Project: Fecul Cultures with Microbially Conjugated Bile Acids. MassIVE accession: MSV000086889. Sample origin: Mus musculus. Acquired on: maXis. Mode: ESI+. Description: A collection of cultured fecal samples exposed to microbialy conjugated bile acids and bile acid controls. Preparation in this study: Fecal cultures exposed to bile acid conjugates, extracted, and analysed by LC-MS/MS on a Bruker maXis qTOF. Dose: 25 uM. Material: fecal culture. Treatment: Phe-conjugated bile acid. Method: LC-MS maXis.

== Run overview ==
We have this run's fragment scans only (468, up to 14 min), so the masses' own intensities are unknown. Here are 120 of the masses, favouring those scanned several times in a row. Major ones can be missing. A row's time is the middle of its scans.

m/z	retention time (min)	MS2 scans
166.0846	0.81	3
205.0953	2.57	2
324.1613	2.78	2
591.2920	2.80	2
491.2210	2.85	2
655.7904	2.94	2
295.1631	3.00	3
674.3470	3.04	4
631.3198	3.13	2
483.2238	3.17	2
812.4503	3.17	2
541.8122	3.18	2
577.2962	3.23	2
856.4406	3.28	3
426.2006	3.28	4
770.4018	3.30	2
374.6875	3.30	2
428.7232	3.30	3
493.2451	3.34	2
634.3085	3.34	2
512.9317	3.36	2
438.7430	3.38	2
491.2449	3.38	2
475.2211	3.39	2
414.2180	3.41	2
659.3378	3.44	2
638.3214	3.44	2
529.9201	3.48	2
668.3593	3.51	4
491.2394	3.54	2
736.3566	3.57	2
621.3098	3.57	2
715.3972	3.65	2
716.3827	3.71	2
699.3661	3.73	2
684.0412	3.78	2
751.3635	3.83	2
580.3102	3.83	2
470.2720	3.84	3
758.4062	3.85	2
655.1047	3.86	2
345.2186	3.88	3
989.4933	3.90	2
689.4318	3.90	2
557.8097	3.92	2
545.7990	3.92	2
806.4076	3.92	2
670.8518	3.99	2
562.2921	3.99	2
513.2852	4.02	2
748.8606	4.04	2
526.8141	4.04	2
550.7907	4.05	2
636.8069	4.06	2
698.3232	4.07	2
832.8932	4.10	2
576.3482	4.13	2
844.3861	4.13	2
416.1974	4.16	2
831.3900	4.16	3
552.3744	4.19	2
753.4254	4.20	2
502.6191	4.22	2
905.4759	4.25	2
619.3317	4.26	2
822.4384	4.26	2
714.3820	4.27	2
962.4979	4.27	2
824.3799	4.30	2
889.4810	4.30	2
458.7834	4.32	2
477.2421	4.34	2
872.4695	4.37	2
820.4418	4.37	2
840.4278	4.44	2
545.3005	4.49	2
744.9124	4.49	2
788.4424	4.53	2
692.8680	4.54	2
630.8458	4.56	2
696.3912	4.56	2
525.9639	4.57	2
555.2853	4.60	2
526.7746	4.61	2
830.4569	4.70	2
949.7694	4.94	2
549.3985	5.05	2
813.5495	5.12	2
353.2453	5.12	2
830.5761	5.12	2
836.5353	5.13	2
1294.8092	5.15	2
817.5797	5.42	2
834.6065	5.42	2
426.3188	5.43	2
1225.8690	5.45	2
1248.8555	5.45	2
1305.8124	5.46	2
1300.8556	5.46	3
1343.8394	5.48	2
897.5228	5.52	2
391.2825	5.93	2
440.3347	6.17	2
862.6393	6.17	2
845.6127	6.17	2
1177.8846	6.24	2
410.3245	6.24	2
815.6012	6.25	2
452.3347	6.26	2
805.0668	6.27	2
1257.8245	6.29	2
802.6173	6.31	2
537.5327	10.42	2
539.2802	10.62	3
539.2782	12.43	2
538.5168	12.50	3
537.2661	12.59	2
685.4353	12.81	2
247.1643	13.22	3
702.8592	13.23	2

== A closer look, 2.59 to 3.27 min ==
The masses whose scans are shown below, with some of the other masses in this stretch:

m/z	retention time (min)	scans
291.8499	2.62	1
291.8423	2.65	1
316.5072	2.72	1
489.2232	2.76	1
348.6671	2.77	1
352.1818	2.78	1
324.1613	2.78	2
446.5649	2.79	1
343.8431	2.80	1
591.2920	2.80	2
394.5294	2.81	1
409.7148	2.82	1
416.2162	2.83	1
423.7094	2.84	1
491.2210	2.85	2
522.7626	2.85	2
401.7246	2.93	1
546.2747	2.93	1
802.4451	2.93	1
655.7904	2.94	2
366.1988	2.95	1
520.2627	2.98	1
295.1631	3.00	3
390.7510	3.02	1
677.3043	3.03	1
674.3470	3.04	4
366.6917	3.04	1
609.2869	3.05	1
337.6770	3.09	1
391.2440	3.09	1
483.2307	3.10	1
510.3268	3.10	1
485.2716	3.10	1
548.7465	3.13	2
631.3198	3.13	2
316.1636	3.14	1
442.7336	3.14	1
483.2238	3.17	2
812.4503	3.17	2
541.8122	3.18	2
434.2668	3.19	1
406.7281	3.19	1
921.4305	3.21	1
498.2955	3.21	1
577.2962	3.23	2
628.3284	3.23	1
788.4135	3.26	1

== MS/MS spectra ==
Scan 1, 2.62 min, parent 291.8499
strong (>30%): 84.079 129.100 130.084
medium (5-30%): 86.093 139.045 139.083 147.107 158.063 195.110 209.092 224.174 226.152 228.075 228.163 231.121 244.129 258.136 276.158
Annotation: Fragments with one fitting formula: 84.079 C5H10N+. Commonly read as 84.079 (lysine or pipecolate immonium), though other structures fit. No formula scored well. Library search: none.

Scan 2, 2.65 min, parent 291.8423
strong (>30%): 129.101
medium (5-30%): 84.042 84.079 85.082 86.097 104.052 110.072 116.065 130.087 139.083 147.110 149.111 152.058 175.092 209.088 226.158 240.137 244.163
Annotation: Fragments with one fitting formula: 86.097 C5H12N+, 84.079 C5H10N+. Commonly read as 84.079 (lysine or pipecolate immonium), though other structures fit. No formula scored well. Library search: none.

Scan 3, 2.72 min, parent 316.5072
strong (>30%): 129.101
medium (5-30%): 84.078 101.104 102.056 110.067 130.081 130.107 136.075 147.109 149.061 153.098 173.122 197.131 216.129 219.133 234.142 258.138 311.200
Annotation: Fragments with one fitting formula: 102.056 C4H8NO2+. No formula scored well. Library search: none.

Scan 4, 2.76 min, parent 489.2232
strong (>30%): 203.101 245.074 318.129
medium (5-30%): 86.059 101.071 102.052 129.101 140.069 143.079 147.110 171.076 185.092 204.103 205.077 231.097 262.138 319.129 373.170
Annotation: Fragments with one fitting formula: 101.071 C4H9N2O+, 86.059 C4H8NO+. No formula scored well. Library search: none.

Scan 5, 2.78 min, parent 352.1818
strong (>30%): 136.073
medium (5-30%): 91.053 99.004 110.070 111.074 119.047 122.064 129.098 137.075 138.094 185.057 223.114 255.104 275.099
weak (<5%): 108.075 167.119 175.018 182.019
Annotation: Ion C17H26N3O5+, likely [M+H]+ of C17H25N3O5; structure open. This scan alone may not settle the call. Confidence 0.72.
Peaks: 91.053 = C7H7+; 110.070 = C5H8N3+; 136.073 = C8H10NO+; 182.019 = C6H4N3O4+; 185.057 = C12H9O2+; 275.099 = C14H15N2O4+
Candidates for C17H25N3O5 [M+H]+, with the chance of each: CC(=O)NCCCCC(NC(=O)C(N)Cc1ccc(O)cc1)C(=O)O (in silico): 5%; Tyr-Val-Ala, CC(NC(=O)C(NC(=O)C(N)Cc1ccc(O)cc1)C(C)C)C(=O)O: 4%; Tyr-Leu-Gly, CC(C)CC(NC(=O)C(N)Cc1ccc(O)cc1)C(=O)NCC(=O)O: 4%; Tyr-Ala-Val, CC(NC(=O)C(N)Cc1ccc(O)cc1)C(=O)NC(C(=O)O)C(C)C: 4%; Tyr-Ile-Gly, CCC(C)C(NC(=O)C(N)Cc1ccc(O)cc1)C(=O)NCC(=O)O: 4%; not listed: 79%

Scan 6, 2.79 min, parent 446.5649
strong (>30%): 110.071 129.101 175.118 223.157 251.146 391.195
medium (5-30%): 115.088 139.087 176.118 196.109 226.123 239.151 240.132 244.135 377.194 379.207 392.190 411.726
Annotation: Fragments with one fitting formula: 139.087 C7H11N2O+. No formula scored well. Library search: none.

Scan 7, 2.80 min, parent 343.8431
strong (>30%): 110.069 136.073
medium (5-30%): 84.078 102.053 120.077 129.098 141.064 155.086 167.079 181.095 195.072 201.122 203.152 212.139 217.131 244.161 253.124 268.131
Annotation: Fragments with one fitting formula: 102.053 C4H8NO2+. No formula scored well. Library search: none.

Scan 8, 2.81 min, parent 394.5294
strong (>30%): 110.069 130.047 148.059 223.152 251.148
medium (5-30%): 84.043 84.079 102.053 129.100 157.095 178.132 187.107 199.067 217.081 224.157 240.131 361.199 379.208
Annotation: Fragments with one fitting formula: 102.053 C4H8NO2+, 84.079 C5H10N+. No formula scored well. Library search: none.

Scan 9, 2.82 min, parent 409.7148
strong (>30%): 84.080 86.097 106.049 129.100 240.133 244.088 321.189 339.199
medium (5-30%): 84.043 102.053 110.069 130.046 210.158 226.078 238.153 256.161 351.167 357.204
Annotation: Fragments with one fitting formula: 102.053 C4H8NO2+, 86.097 C5H12N+, 84.080 C5H10N+. Commonly read as 86.097 (leucine or isoleucine immonium), 84.080 (lysine or pipecolate immonium), though other structures fit. No formula scored well. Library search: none.

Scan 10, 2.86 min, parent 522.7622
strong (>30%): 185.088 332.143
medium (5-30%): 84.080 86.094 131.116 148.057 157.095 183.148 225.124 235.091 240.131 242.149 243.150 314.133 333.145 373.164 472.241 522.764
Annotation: Fragments with one fitting formula: 86.094 C5H12N+, 84.080 C5H10N+. Commonly read as 86.094 (leucine or isoleucine immonium), though other structures fit. No formula scored well. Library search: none.

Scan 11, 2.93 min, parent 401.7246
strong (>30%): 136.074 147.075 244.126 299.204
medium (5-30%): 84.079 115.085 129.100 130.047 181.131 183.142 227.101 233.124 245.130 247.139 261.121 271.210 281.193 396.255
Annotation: Fragments with one fitting formula: 115.085 C5H11N2O+, 84.079 C5H10N+. No formula scored well. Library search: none.

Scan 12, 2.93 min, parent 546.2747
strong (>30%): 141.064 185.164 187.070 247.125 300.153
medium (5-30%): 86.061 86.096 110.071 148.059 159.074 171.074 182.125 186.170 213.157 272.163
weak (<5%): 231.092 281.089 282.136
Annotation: Ion C23H40N5O10+, likely [M+H]+ of C23H39N5O10; structure open. This scan alone may not settle the call. Confidence 0.91.
Peaks: 86.096 = C5H12N+; 110.071 = C5H8N3+; 141.064 = C6H9N2O2+; 185.164 = C10H21N2O+; 187.070 = C7H11N2O4+; 213.157 = C11H21N2O2+; 272.163 = C17H22NO2+; 281.089 = C16H13N2O3+; 282.136 = C8H20N5O6+; 300.153 = C13H22N3O5+

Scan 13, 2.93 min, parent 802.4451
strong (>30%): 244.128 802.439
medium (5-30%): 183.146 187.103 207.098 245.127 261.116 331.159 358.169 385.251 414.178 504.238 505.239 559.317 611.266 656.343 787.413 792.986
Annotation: Tentative composition C38H60N9O10+. This scan alone may not settle the call. Confidence 0.78.
Peaks: 245.127 = C14H17N2O2+; 611.266 = C31H39N4O9+; 802.439 = C38H60N9O10+ (precursor)
Candidates for C38H59N9O10 [M+H]+, with the chance of each: CC(NC(=O)C(N)CCCCN)C(=O)NC(C(=O)N1CCCC1C(=O)NC(Cc1ccc(O)cc1)C(=O)N1CCCC1C(=O)NC(CCC(N)=O)C(=O)O)C(C)C: 25%; not listed: 75%

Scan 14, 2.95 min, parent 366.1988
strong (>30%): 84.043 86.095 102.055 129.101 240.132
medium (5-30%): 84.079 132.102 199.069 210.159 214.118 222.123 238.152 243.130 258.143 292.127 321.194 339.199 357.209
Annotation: Fragments with one fitting formula: 102.055 C4H8NO2+, 86.095 C5H12N+, 84.079 C5H10N+. Commonly read as 86.095 (leucine or isoleucine immonium), 84.079 (lysine or pipecolate immonium), though other structures fit. No formula scored well. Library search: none.

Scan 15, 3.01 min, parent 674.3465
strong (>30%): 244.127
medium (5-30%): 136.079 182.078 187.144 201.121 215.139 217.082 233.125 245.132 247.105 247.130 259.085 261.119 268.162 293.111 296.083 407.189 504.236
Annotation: Tentative composition C32H48N7O9+. Confidence 0.56.
Peaks: 187.144 = C9H19N2O2+; 201.121 = C9H17N2O3+; 215.139 = C10H19N2O3+; 247.105 = C13H15N2O3+; 268.162 = C13H22N3O3+
Candidates for C32H47N7O9 [M+H]+, with the chance of each: CC(N)C(=O)NC(C(=O)N1CCCC1C(=O)NC(Cc1ccc(O)cc1)C(=O)N1CCCC1C(=O)NC(CCC(N)=O)C(=O)O)C(C)C: 20%; not listed: 80%

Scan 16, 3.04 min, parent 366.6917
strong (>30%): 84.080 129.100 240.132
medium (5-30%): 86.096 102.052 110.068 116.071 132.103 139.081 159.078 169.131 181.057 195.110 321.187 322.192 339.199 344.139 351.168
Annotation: Fragments with one fitting formula: 86.096 C5H12N+, 84.080 C5H10N+. Commonly read as 84.080 (lysine or pipecolate immonium), though other structures fit. No formula scored well. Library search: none.

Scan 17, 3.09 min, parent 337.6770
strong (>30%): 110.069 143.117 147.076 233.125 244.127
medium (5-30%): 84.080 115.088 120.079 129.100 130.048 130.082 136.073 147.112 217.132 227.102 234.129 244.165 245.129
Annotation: Fragments with one fitting formula: 84.080 C5H10N+. No formula scored well. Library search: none.

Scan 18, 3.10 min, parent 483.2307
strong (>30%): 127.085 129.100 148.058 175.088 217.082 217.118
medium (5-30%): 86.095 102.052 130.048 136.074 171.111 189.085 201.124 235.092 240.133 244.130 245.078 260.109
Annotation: Fragments with one fitting formula: 86.095 C5H12N+. Commonly read as 86.095 (leucine or isoleucine immonium), though other structures fit. No formula scored well. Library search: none.

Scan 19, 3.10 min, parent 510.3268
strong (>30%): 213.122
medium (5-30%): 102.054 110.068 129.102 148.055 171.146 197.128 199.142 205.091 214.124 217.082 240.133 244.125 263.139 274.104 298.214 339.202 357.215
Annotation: Tentative composition C25H44N5O6+. This scan alone may not settle the call. Confidence 0.74.
Peaks: 102.054 = C4H8NO2+; 129.102 = C6H13N2O+; 197.128 = C10H17N2O2+; 199.142 = C10H19N2O2+; 205.091 = C6H13N4O4+; 213.122 = C10H17N2O3+; 240.133 = C11H18N3O3+; 244.125 = C5H18N5O6+; 298.214 = C20H28NO+; 339.202 = C16H27N4O4+

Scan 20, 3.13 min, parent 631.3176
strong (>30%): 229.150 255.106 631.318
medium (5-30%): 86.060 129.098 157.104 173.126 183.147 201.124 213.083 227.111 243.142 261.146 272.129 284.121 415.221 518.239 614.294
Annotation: Precursor loses NH3 to 614.294. Fragments with one fitting formula: 86.060 C4H8NO+. No formula scored well. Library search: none.

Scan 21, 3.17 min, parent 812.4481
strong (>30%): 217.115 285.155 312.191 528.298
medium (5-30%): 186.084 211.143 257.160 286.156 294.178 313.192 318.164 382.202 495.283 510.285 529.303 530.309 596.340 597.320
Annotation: Ion C36H62N9O12+, likely [M+H]+ of C36H61N9O12; structure open. Confidence 0.78.
Peaks: 211.143 = C11H19N2O2+; 257.160 = C11H21N4O3+

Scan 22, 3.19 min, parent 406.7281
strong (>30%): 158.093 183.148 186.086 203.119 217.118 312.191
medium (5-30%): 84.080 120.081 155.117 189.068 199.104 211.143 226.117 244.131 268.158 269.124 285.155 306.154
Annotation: Fragments with one fitting formula: 84.080 C5H10N+. Commonly read as 84.080 (lysine or pipecolate immonium), though other structures fit. No formula scored well. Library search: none.

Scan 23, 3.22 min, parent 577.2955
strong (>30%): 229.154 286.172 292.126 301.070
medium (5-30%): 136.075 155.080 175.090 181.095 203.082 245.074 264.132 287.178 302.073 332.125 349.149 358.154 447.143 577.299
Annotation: Ion C27H41N6O8+, likely [M+H]+ of C27H40N6O8; structure open. Confidence 0.87. Likely class: Polypeptides.
Peaks: 136.075 = C8H10NO+; 155.080 = C7H11N2O2+; 181.095 = C9H13N2O2+; 203.082 = C16H11+; 229.154 = C11H21N2O3+; 264.132 = C13H18N3O3+; 292.126 = C14H18N3O4+; 349.149 = C16H21N4O5+; 577.299 = C27H41N6O8+ (precursor)
Candidates for C27H40N6O8 [M+H]+, with the chance of each: CC(C)CC(NC(=O)C1CCCN1C(=O)CNC(=O)C(CCC(N)=O)NC(=O)C(N)Cc1ccc(O)cc1)C(=O)O (in silico): 8%; CCC(C)C(NC(=O)C1CCCN1C(=O)CNC(=O)C(CCC(N)=O)NC(=O)C(N)Cc1ccc(O)cc1)C(=O)O (in silico): 3%; not listed: 89%

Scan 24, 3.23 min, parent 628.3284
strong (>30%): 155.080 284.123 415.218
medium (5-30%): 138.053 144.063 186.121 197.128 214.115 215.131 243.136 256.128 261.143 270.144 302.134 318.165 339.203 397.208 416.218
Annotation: Ion C27H46N7O10+, likely [M+H]+ of C27H45N7O10; structure open. Confidence 0.84.
Peaks: 138.053 = C7H8NO2+; 155.080 = C7H11N2O2+; 186.121 = C8H16N3O2+; 197.128 = C10H17N2O2+; 243.136 = C16H19O2+; 397.208 = C18H29N4O6+

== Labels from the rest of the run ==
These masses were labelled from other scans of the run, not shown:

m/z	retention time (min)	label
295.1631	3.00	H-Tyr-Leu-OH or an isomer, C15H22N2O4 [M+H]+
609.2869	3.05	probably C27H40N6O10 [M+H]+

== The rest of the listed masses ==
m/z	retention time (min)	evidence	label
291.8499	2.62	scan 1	unassigned
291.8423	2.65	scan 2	unassigned
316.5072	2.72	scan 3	unassigned
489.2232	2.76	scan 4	unassigned
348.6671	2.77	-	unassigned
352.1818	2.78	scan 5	probably C17H25N3O5 [M+H]+
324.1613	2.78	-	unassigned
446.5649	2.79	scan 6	unassigned
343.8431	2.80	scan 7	unassigned
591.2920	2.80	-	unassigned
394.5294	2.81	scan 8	unassigned
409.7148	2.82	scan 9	unassigned
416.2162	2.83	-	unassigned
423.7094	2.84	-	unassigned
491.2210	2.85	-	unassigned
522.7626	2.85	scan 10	unassigned
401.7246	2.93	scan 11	unassigned
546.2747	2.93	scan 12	probably C23H39N5O10 [M+H]+
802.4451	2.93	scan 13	tentatively C38H60N9O10+
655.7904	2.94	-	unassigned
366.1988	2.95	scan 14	unassigned
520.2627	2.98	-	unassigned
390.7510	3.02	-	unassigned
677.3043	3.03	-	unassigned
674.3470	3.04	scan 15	tentatively C32H48N7O9+
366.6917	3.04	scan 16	unassigned
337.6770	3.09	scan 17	unassigned
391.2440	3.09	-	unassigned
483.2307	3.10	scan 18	unassigned
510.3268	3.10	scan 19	tentatively C25H44N5O6+
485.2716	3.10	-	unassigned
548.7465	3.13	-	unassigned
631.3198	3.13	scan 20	unassigned
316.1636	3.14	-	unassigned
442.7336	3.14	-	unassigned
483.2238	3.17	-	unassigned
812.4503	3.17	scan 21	probably C36H61N9O12 [M+H]+
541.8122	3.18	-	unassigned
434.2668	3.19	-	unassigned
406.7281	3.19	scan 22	unassigned
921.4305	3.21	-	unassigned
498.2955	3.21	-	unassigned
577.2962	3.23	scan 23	probably C27H40N6O8 [M+H]+
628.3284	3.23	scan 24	probably C27H45N7O10 [M+H]+
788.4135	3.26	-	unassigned